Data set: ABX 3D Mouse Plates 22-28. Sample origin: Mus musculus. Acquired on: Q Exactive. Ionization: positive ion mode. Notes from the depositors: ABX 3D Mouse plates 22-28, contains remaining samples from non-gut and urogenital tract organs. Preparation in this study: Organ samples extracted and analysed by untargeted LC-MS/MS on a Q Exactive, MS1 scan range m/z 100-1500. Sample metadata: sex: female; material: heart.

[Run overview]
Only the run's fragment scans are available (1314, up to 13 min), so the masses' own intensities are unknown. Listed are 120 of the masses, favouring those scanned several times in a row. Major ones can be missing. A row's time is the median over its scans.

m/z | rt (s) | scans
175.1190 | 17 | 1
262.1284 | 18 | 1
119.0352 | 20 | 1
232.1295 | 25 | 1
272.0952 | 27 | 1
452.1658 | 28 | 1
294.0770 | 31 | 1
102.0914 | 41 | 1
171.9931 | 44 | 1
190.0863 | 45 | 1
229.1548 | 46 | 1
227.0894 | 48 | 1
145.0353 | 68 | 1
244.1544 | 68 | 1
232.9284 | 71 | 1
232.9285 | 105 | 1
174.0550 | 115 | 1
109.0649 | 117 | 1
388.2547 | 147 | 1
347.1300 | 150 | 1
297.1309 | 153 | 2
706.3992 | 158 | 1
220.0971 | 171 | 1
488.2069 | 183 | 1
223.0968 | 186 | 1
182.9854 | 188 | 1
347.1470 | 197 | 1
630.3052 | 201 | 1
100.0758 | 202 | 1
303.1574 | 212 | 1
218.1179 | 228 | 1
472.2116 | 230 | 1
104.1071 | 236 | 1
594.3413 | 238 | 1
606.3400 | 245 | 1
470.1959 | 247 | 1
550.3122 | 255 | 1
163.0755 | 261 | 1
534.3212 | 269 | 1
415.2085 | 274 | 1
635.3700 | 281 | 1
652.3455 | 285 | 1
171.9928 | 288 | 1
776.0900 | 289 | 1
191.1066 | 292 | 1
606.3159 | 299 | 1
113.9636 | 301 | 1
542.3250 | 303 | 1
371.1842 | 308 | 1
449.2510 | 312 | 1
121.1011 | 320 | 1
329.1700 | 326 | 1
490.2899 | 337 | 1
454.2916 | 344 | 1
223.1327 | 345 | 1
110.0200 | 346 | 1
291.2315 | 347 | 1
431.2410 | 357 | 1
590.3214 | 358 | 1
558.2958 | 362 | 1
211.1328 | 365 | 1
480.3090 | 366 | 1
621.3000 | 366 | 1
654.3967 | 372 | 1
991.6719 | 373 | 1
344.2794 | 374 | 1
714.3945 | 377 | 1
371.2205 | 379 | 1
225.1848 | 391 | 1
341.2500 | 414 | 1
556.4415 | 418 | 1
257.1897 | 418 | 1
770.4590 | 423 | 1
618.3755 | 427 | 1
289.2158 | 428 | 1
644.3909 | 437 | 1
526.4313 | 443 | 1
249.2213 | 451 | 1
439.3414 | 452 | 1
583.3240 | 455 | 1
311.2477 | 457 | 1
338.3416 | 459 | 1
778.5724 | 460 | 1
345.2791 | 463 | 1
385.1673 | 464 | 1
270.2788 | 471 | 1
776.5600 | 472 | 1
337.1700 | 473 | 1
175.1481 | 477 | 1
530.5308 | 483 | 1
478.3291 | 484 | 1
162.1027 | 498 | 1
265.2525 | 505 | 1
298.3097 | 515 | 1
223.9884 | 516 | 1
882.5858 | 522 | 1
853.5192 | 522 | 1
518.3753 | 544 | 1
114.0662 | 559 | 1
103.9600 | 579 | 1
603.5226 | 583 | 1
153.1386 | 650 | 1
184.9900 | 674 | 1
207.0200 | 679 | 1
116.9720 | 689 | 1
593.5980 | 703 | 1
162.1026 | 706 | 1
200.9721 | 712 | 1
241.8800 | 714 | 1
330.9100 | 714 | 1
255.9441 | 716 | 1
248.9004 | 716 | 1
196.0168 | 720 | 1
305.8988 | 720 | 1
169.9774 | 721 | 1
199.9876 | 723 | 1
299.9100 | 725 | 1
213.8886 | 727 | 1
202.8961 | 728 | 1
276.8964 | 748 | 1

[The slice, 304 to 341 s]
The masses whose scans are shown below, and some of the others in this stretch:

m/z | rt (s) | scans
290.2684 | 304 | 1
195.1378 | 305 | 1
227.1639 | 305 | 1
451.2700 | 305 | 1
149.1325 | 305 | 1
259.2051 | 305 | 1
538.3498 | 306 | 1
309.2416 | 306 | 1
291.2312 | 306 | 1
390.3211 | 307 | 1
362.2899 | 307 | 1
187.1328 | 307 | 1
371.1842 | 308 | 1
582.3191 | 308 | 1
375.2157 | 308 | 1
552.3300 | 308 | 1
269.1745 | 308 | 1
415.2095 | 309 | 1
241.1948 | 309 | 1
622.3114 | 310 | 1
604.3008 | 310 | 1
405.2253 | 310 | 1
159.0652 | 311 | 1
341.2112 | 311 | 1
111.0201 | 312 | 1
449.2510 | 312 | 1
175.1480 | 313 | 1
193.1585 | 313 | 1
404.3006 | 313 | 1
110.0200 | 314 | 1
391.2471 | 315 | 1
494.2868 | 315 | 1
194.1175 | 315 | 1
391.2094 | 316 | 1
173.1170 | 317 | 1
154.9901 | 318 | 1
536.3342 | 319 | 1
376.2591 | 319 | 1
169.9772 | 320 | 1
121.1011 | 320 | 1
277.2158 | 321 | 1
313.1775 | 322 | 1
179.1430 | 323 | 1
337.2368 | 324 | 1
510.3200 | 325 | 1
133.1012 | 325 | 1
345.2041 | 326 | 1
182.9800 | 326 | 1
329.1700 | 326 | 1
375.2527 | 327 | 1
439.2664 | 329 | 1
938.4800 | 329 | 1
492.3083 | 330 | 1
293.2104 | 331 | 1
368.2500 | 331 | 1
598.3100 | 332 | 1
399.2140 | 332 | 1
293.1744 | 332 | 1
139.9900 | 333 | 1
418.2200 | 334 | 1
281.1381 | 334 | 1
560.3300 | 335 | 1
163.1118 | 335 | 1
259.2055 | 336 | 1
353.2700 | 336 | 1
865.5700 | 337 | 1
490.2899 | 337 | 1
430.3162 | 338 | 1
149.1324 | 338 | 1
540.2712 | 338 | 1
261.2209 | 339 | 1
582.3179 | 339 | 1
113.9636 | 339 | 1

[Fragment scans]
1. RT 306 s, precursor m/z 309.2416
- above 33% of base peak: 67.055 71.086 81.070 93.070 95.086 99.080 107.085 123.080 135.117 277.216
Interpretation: Level 3: related to FA 18:3;O, with +CH2 (+14.0157 Da). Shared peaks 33, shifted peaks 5. Likely C19H32O3, observed as [M+H]+. Reads as one more CH2 (methylated form or homolog). Treat the relationship as a lead only.
Assigned peaks:
- 67.055 C5H7+
- 71.086 C5H11+
- 81.070 C6H9+
- 93.070 C7H9+
- 95.086 C7H11+
- 99.080 C6H11O+
- 107.085 C8H11+
- 123.080 C8H11O+ loss of C11H22O2
- 135.117 C10H15+ loss of C9H18O3
- 277.216 C18H29O2+ loss of CH4O

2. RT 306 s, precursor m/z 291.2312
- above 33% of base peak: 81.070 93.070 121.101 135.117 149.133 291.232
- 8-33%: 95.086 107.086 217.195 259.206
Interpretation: Appears at about the same time as scan 1, and the two masses fit one molecule, C19H32O3, as [M+H]+ there and [M+H-H2O]+ here. So this ion is probably C19H31O2+.
Assigned peaks:
- 81.070 C6H9+
- 93.070 C7H9+ loss of C12H22O2
- 95.086 C7H11+ loss of C12H20O2
- 107.086 C8H11+ loss of C11H20O2
- 121.101 C9H13+ loss of C10H18O2
- 135.117 C10H15+ loss of C9H16O2
- 149.133 C11H17+ loss of C8H14O2
- 217.195 C16H25+ loss of C3H6O2
- 259.206 C18H27O+ loss of CH4O
- 291.232 C19H31O2+ (precursor)

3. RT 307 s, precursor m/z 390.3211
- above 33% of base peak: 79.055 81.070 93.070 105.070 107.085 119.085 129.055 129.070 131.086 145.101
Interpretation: The ion is best explained as C21H44NO5+.
Assigned peaks:
- 79.055 C6H7+
- 81.070 C6H9+
- 93.070 C7H9+
- 105.070 C8H9+
- 107.085 C8H11+
- 119.085 C9H11+
- 129.055 C6H9O3+
- 129.070 C10H9+
- 131.086 C10H11+
- 145.101 C11H13+

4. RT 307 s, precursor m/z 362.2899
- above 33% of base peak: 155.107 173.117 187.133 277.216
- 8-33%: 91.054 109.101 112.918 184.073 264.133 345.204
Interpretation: Ion formula C19H40NO5+; adduct and structure open. (p = 0.91).
Assigned peaks:
- 91.054 C7H7+
- 109.101 C8H13+
- 155.107 C9H15O2+
- 173.117 C9H17O3+ loss of C10H23NO2
- 187.133 C10H19O3+ loss of C9H21NO2
- 277.216 C18H29O2+

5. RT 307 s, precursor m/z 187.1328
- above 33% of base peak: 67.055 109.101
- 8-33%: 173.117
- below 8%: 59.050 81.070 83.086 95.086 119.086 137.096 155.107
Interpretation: Likely formula C10H18O3 ([M+H]+, ion C10H19O3+). (p = 0.99).
Assigned peaks:
- 59.050 C3H7O+ loss of C7H12O2
- 67.055 C5H7+ loss of C5H12O3
- 81.070 C6H9+ loss of C4H10O3
- 83.086 C6H11+ loss of C4H8O3
- 95.086 C7H11+ loss of C3H8O3
- 109.101 C8H13+ loss of C2H6O3
- 119.086 C9H11+
- 137.096 C9H13O+
- 155.107 C9H15O2+ loss of CH4O
- 173.117 C9H17O3+ loss of CH2
Possible structures for C10H18O3 [M+H]+ (probability):
- Methyl 9-oxononanoate, COC(=O)CCCCCCCC=O 0.18
- none of these 0.82

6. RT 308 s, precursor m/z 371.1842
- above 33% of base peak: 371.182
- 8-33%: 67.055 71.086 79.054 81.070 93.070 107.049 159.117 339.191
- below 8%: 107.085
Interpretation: By mass alone: 159.117 C12H15+, 107.085 C8H11+, 93.070 C7H9+, 81.070 C6H9+, 79.054 C6H7+, 71.086 C5H11+, 67.055 C5H7+.

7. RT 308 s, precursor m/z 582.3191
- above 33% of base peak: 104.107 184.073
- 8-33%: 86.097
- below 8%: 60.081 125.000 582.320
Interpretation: Best ion formula, uncertain: C30H49NO8P+. (p = 0.76). Likely class: Glycerophospholipids.
Assigned peaks:
- 60.081 C3H10N+
- 86.097 C5H12N+
- 104.107 C5H14NO+
- 125.000 C2H6O4P+
- 184.073 C5H15NO4P+
- 582.320 C30H49NO8P+ (precursor)

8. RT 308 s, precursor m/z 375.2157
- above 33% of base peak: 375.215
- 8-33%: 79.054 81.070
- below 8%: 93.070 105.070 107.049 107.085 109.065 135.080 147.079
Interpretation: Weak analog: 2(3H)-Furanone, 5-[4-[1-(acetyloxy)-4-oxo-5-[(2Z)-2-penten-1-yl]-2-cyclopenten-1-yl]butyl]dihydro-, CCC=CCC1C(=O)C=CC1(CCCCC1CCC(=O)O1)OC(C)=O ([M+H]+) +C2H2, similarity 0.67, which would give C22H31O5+. By mass alone: 109.065 C7H9O+, 107.085 C8H11+, 105.070 C8H9+, 93.070 C7H9+, 81.070 C6H9+, 79.054 C6H7+.

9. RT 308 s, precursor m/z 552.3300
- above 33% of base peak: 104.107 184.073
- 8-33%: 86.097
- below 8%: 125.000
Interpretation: A weak lead: LPC 18:2;O2, C26H50NO9P, [M+H]+. (p = 0.91).
Assigned peaks:
- 86.097 C5H12N+
- 104.107 C5H14NO+
- 125.000 C2H6O4P+
- 184.073 C5H15NO4P+

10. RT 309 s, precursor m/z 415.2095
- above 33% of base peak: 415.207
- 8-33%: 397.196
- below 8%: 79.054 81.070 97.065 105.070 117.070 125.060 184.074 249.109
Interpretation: By mass alone: 125.060 C7H9O2+, 117.070 C9H9+, 105.070 C8H9+, 97.065 C6H9O+, 81.070 C6H9+, 79.054 C6H7+.

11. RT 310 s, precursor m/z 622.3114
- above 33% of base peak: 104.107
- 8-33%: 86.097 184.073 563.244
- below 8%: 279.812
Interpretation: A weak lead: PC 22:5;O, C30H50NO9P, [M+Na]+. (p = 0.63).
Assigned peaks:
- 86.097 C5H12N+
- 104.107 C5H14NO+

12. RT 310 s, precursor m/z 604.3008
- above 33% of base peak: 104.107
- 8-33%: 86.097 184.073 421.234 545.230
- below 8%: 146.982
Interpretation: Candidate ion formulas, none certain: C30H48NNaO8P+ 0.22. By mass alone: 104.107 C5H14NO+, 86.097 C5H12N+. Possible markers: 104.107 (choline).

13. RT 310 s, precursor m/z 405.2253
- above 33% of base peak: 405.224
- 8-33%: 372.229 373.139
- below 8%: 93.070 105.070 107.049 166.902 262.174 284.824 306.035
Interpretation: Best ion formula, uncertain: C21H34NaO6+. A better scan would help confirm this.

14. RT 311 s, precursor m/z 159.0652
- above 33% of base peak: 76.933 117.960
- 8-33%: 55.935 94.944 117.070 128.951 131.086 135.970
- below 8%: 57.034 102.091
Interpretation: Best ion formula, uncertain: C7H11O4+. A better scan would help confirm this. Much of the strong signal is not assigned to this ion.

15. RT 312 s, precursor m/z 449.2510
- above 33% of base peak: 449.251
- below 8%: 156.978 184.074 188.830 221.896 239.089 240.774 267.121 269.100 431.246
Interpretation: Best ion formula, uncertain: C23H38NaO7+. (p = 0.62).
Assigned peaks:
- 239.089 C10H16NaO5+
- 267.121 C12H20NaO5+ loss of C11H18O2
- 269.100 C11H18NaO6+ loss of C12H20O
- 449.251 C23H38NaO7+ (precursor)

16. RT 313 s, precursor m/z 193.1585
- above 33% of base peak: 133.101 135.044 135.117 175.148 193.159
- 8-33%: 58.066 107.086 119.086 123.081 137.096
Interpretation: Likely formula C13H20O ([M+H]+, ion C13H21O+). (p = 0.78).
Assigned peaks:
- 107.086 C8H11+ loss of C5H10O
- 119.086 C9H11+ loss of C4H10O
- 123.081 C8H11O+ loss of C5H10
- 133.101 C10H13+ loss of C3H8O
- 135.117 C10H15+ loss of C3H6O
- 137.096 C9H13O+ loss of C4H8
- 175.148 C13H19+ loss of H2O
- 193.159 C13H21O+ (precursor)

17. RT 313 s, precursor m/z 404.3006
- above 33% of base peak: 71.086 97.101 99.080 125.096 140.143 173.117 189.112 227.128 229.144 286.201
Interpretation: Best ion formula, uncertain: C21H42NO6+. (p = 0.75).
Assigned peaks:
- 71.086 C5H11+
- 97.101 C7H13+
- 99.080 C6H11O+
- 125.096 C8H13O+
- 140.143 C9H18N+
- 173.117 C9H17O3+
- 189.112 C9H17O4+
- 229.144 C12H21O4+ loss of C9H21NO2
- 286.201 C15H28NO4+ loss of C6H14O2

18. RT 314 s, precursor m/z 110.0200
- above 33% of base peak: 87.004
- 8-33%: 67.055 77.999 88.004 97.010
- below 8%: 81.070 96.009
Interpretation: Likely inorganic or metal-containing ion. A better scan would help confirm this. (p = 0.89)

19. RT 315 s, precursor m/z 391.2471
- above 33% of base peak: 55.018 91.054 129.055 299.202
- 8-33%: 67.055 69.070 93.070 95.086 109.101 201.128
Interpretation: Candidate ion formulas, none certain: C23H35O5+ 0.81. The first would be C23H34O5 as [M+H]+. Assuming C23H35O5+: assigned ions: 299.202 C20H27O2+, 201.128 C14H17O+, 129.055 C6H9O3+, 109.101 C8H13+, 95.086 C7H11+, 93.070 C7H9+, 91.054 C7H7+, 69.070 C5H9+, 67.055 C5H7+, 55.018 C3H3O+.

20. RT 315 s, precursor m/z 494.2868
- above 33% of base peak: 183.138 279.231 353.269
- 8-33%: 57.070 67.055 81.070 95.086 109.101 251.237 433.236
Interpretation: Ion formula C23H45NO8P+; adduct and structure open. (p = 0.99).
Assigned peaks:
- 57.070 C4H9+
- 67.055 C5H7+
- 81.070 C6H9+
- 95.086 C7H11+
- 109.101 C8H13+
- 183.138 C11H19O2+
- 251.237 C17H31O+
- 279.231 C18H31O2+
- 353.269 C21H37O4+ loss of C2H8NO4P
- 433.236 C21H38O7P+ loss of C2H7NO

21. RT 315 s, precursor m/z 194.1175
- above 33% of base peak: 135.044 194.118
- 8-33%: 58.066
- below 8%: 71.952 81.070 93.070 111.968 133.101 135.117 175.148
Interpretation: Ion formula C11H16NO2+; adduct and structure open. (p = 1.00).
Assigned peaks:
- 58.066 C3H8N+ loss of C8H8O2
- 81.070 C6H9+ loss of C5H7NO2
- 93.070 C7H9+ loss of C4H7NO2
- 133.101 C10H13+ loss of CH3NO2
- 135.044 C8H7O2+ loss of C3H9N
- 135.117 C10H15+ loss of CHNO2
- 194.118 C11H16NO2+ (precursor)

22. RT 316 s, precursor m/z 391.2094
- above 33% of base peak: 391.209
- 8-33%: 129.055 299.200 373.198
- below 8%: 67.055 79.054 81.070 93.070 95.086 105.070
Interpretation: Best ion formula, uncertain: C20H32NaO6+. (p = 0.75).
Assigned peaks:
- 67.055 C5H7+
- 79.054 C6H7+
- 81.070 C6H9+
- 93.070 C7H9+
- 95.086 C7H11+
- 105.070 C8H9+
- 129.055 C6H9O3+
- 299.200 C20H27O2+
- 373.198 C20H30NaO5+ loss of H2O
- 391.209 C20H32NaO6+ (precursor)

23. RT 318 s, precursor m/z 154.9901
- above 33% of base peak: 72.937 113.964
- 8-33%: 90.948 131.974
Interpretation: Likely inorganic or metal-containing ion. (p = 0.80)

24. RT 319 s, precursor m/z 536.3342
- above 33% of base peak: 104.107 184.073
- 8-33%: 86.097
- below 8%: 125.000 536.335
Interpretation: A weak lead: LPC 18:2;O, C26H50NO8P, [M+H]+. (p = 0.95).
Assigned peaks:
- 86.097 C5H12N+
- 104.107 C5H14NO+
- 125.000 C2H6O4P+
- 184.073 C5H15NO4P+
- 536.335 C26H51NO8P+ (precursor)

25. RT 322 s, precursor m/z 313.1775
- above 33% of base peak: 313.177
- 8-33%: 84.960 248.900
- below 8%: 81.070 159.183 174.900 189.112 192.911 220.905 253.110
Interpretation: Best ion formula, uncertain: C18H26NaO3+. This ion alone may not settle the call.

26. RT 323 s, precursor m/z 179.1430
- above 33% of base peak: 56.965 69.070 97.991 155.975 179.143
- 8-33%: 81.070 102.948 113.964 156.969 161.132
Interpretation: Ion formula C12H19O+; adduct and structure open.

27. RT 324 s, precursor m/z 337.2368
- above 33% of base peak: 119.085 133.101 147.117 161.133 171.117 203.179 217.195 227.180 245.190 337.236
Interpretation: Ion formula C20H33O4+; adduct and structure open. (p = 1.00).
Assigned peaks:
- 119.085 C9H11+
- 133.101 C10H13+
- 147.117 C11H15+ loss of C9H18O4
- 161.133 C12H17+ loss of C8H16O4
- 171.117 C13H15+
- 203.179 C15H23+ loss of C5H10O4
- 217.195 C16H25+ loss of C4H8O4
- 227.180 C17H23+
- 245.190 C17H25O+ loss of C3H8O3
- 337.236 C20H33O4+ (precursor)

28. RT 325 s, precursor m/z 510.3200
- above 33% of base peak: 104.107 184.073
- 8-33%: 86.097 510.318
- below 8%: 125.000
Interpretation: A weak lead: LPC 16:1;O, C24H48NO8P, [M+H]+. (p = 0.95).
Assigned peaks:
- 86.097 C5H12N+
- 104.107 C5H14NO+
- 125.000 C2H6O4P+
- 184.073 C5H15NO4P+
- 510.318 C24H49NO8P+ (precursor)

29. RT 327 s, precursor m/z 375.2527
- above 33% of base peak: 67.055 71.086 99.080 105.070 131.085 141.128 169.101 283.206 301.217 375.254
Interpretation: Ion formula C23H35O4+; adduct and structure open. (p = 1.00).
Assigned peaks:
- 67.055 C5H7+
- 71.086 C5H11+
- 99.080 C6H11O+
- 105.070 C8H9+
- 131.085 C10H11+
- 141.128 C9H17O+
- 169.101 C13H13+
- 283.206 C20H27O+ loss of C3H8O3
- 301.217 C20H29O2+ loss of C3H6O2
- 375.254 C23H35O4+ (precursor)

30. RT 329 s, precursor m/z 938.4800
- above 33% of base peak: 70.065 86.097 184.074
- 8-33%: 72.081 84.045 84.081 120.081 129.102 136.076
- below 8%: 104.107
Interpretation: By mass alone: 136.076 C8H10NO+, 129.102 C6H13N2O+, 120.081 C8H10N+, 104.107 C5H14NO+, 86.097 C5H12N+, 84.081 C5H10N+, 84.045 C4H6NO+, 72.081 C4H10N+, 70.065 C4H8N+. Possible markers: 120.081 (phenylalanine immonium), 84.081 (lysine or pipecolate immonium), 70.065 (proline immonium).

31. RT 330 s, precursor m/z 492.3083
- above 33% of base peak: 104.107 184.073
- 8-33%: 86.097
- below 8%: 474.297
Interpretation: Fragments are those of a lysophosphatidylcholine. Mass fits LPC 16:2, C24H46NO7P, as [M+H]+.
Assigned peaks:
- 86.097 C5H12N+
- 104.107 C5H14NO+
- 184.073 C5H15NO4P+
- 474.297 C24H45NO6P+ loss of H2O

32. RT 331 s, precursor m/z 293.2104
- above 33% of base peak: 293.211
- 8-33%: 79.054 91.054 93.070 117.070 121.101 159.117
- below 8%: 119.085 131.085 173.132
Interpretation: Ion formula C18H29O3+; adduct and structure open. (p = 1.00). Likely class: Fatty Acyls.
Assigned peaks:
- 79.054 C6H7+
- 91.054 C7H7+
- 93.070 C7H9+
- 117.070 C9H9+ loss of C9H20O3
- 119.085 C9H11+ loss of C9H18O3
- 121.101 C9H13+ loss of C9H16O3
- 131.085 C10H11+ loss of C8H18O3
- 159.117 C12H15+ loss of C6H14O3
- 173.132 C13H17+ loss of C5H12O3
- 293.211 C18H29O3+ (precursor)

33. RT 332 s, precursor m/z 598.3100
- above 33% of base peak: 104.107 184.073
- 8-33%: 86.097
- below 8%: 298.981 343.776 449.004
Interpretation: Candidate ion formulas, none certain: C30H45N3NaO8+ 0.24. By mass alone: 104.107 C5H14NO+, 86.097 C5H12N+. Possible markers: 104.107 (choline).

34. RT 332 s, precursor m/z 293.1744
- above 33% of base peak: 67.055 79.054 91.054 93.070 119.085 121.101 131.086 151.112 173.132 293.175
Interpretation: Ion formula C17H25O4+; adduct and structure open. (p = 0.99).
Assigned peaks:
- 67.055 C5H7+
- 79.054 C6H7+
- 91.054 C7H7+
- 93.070 C7H9+
- 119.085 C9H11+ loss of C8H14O4
- 121.101 C9H13+ loss of C8H12O4
- 131.086 C10H11+ loss of C7H14O4
- 151.112 C10H15O+ loss of C7H10O3
- 173.132 C13H17+ loss of C4H8O4
- 293.175 C17H25O4+ (precursor)

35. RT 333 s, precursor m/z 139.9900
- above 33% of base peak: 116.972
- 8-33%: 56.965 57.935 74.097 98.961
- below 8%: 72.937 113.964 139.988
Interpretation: Likely inorganic or metal-containing ion. (p = 0.80)

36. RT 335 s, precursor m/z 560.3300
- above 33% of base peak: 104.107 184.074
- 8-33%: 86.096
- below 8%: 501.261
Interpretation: Probably LPC 18:1;O, C26H52NO8P, as [M+Na]+. This ion alone may not settle the call. (p = 0.73).
Assigned peaks:
- 86.096 C5H12N+
- 104.107 C5H14NO+
- 501.261 C23H43NaO8P+ loss of C3H9N

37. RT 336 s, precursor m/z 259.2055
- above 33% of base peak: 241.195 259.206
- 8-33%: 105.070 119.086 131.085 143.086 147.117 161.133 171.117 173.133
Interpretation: Ion formula C18H27O+; adduct and structure open. (p = 1.00).
Assigned peaks:
- 105.070 C8H9+ loss of C10H18O
- 119.086 C9H11+ loss of C9H16O
- 131.085 C10H11+ loss of C8H16O
- 143.086 C11H11+ loss of C7H16O
- 147.117 C11H15+ loss of C7H12O
- 161.133 C12H17+ loss of C6H10O
- 171.117 C13H15+ loss of C5H12O
- 173.133 C13H17+ loss of C5H10O
- 241.195 C18H25+ loss of H2O
- 259.206 C18H27O+ (precursor)

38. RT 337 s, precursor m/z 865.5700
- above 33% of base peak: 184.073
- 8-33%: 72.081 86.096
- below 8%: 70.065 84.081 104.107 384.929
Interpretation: By mass alone: 86.096 C5H12N+, 72.081 C4H10N+, 70.065 C4H8N+.

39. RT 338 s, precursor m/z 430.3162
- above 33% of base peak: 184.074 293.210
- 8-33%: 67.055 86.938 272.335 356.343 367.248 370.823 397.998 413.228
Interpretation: By mass alone: 67.055 C5H7+.

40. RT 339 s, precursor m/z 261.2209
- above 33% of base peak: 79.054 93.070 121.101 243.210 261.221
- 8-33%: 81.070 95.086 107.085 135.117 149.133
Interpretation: Ion formula C18H29O+; adduct and structure open. (p = 1.00).
Assigned peaks:
- 79.054 C6H7+ loss of C12H22O
- 81.070 C6H9+ loss of C12H20O
- 93.070 C7H9+ loss of C11H20O
- 95.086 C7H11+ loss of C11H18O
- 107.085 C8H11+ loss of C10H18O
- 121.101 C9H13+ loss of C9H16O
- 135.117 C10H15+ loss of C8H14O
- 149.133 C11H17+ loss of C7H12O
- 243.210 C18H27+ loss of H2O
- 261.221 C18H29O+ (precursor)

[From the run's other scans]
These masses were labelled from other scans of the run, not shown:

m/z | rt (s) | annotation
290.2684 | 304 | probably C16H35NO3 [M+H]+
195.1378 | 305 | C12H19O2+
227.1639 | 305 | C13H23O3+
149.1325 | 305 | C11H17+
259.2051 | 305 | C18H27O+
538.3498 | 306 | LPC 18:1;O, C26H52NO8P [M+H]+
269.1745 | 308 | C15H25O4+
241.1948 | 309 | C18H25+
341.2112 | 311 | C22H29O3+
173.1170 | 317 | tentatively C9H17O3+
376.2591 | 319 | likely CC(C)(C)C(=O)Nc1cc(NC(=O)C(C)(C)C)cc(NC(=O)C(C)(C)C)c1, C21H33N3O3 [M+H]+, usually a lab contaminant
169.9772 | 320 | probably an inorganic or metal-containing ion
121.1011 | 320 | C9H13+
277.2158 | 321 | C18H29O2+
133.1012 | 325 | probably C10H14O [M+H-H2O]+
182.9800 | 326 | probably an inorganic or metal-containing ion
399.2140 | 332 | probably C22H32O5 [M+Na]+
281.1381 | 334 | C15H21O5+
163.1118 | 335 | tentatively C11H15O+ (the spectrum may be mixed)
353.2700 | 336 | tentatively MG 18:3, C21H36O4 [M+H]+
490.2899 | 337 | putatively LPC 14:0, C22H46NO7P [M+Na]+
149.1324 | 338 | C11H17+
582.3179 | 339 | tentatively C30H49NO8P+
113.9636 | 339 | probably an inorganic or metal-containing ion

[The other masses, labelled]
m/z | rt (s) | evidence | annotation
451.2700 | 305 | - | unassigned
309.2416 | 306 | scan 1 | probably C19H32O3 [M+H]+
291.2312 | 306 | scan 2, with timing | probably [M+H-H2O]+ of the molecule that gives 309.2416 (C19H32O3)
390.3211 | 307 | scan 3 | C21H44NO5+
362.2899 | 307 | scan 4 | C19H40NO5+
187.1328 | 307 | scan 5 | probably C10H18O3 [M+H]+
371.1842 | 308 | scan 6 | unassigned
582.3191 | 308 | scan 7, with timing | probably [M+H-H2O]+ of the molecule that gives 622.3114 (tentatively PC 22:5;O)
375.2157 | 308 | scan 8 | unassigned
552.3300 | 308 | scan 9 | tentatively LPC 18:2;O2, C26H50NO9P [M+H]+
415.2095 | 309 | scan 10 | unassigned
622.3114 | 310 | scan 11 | tentatively PC 22:5;O, C30H50NO9P [M+Na]+
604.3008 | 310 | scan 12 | unassigned
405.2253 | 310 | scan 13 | tentatively C21H34NaO6+
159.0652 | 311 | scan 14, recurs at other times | tentatively C7H11O4+ (the spectrum may be mixed) (perhaps background, or a peak's tail)
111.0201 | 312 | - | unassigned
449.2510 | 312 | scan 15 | tentatively C23H38NaO7+
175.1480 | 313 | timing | probably [M+H-H2O]+ of the molecule that gives 193.1585 (C13H20O)
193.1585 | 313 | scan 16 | probably C13H20O [M+H]+
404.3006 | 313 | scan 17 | tentatively C21H42NO6+
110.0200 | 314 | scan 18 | probably an inorganic or metal-containing ion
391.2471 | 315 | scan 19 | unassigned
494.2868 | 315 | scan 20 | C23H45NO8P+
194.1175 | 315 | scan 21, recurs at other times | C11H16NO2+ (perhaps background, or a peak's tail)
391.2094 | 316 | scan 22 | tentatively C20H32NaO6+
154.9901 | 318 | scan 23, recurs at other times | probably an inorganic or metal-containing ion (perhaps background, or a peak's tail)
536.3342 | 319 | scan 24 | tentatively LPC 18:2;O, C26H50NO8P [M+H]+
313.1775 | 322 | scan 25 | tentatively C18H26NaO3+
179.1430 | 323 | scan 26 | probably C12H19O+
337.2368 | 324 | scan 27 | C20H33O4+
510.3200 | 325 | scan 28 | tentatively LPC 16:1;O, C24H48NO8P [M+H]+
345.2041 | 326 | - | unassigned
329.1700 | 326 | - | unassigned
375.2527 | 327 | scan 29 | C23H35O4+
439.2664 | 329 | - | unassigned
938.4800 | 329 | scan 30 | unassigned
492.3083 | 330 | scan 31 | LPC 16:2, C24H46NO7P [M+H]+
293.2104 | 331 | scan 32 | C18H29O3+
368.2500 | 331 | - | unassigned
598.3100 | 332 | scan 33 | unassigned
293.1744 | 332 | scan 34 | C17H25O4+
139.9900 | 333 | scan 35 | probably an inorganic or metal-containing ion
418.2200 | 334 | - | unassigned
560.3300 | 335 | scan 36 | likely LPC 18:1;O, C26H52NO8P [M+Na]+
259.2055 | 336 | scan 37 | C18H27O+
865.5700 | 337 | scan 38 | unassigned
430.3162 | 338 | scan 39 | unassigned
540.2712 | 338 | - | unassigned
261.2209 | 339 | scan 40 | C18H29O+

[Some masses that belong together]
- At 306 s, 2 masses probably come from one molecule, C19H32O3: 309.2416 [M+H]+ and 291.2312 [M+H-H2O]+.
- At 310 s, 2 masses probably come from one molecule, tentatively PC 22:5;O (C30H50NO9P): 622.3114 [M+Na]+ and 582.3191 [M+H-H2O]+.
- At 313 s, 2 masses probably come from one molecule, C13H20O: 193.1585 [M+H]+ and 175.1480 [M+H-H2O]+.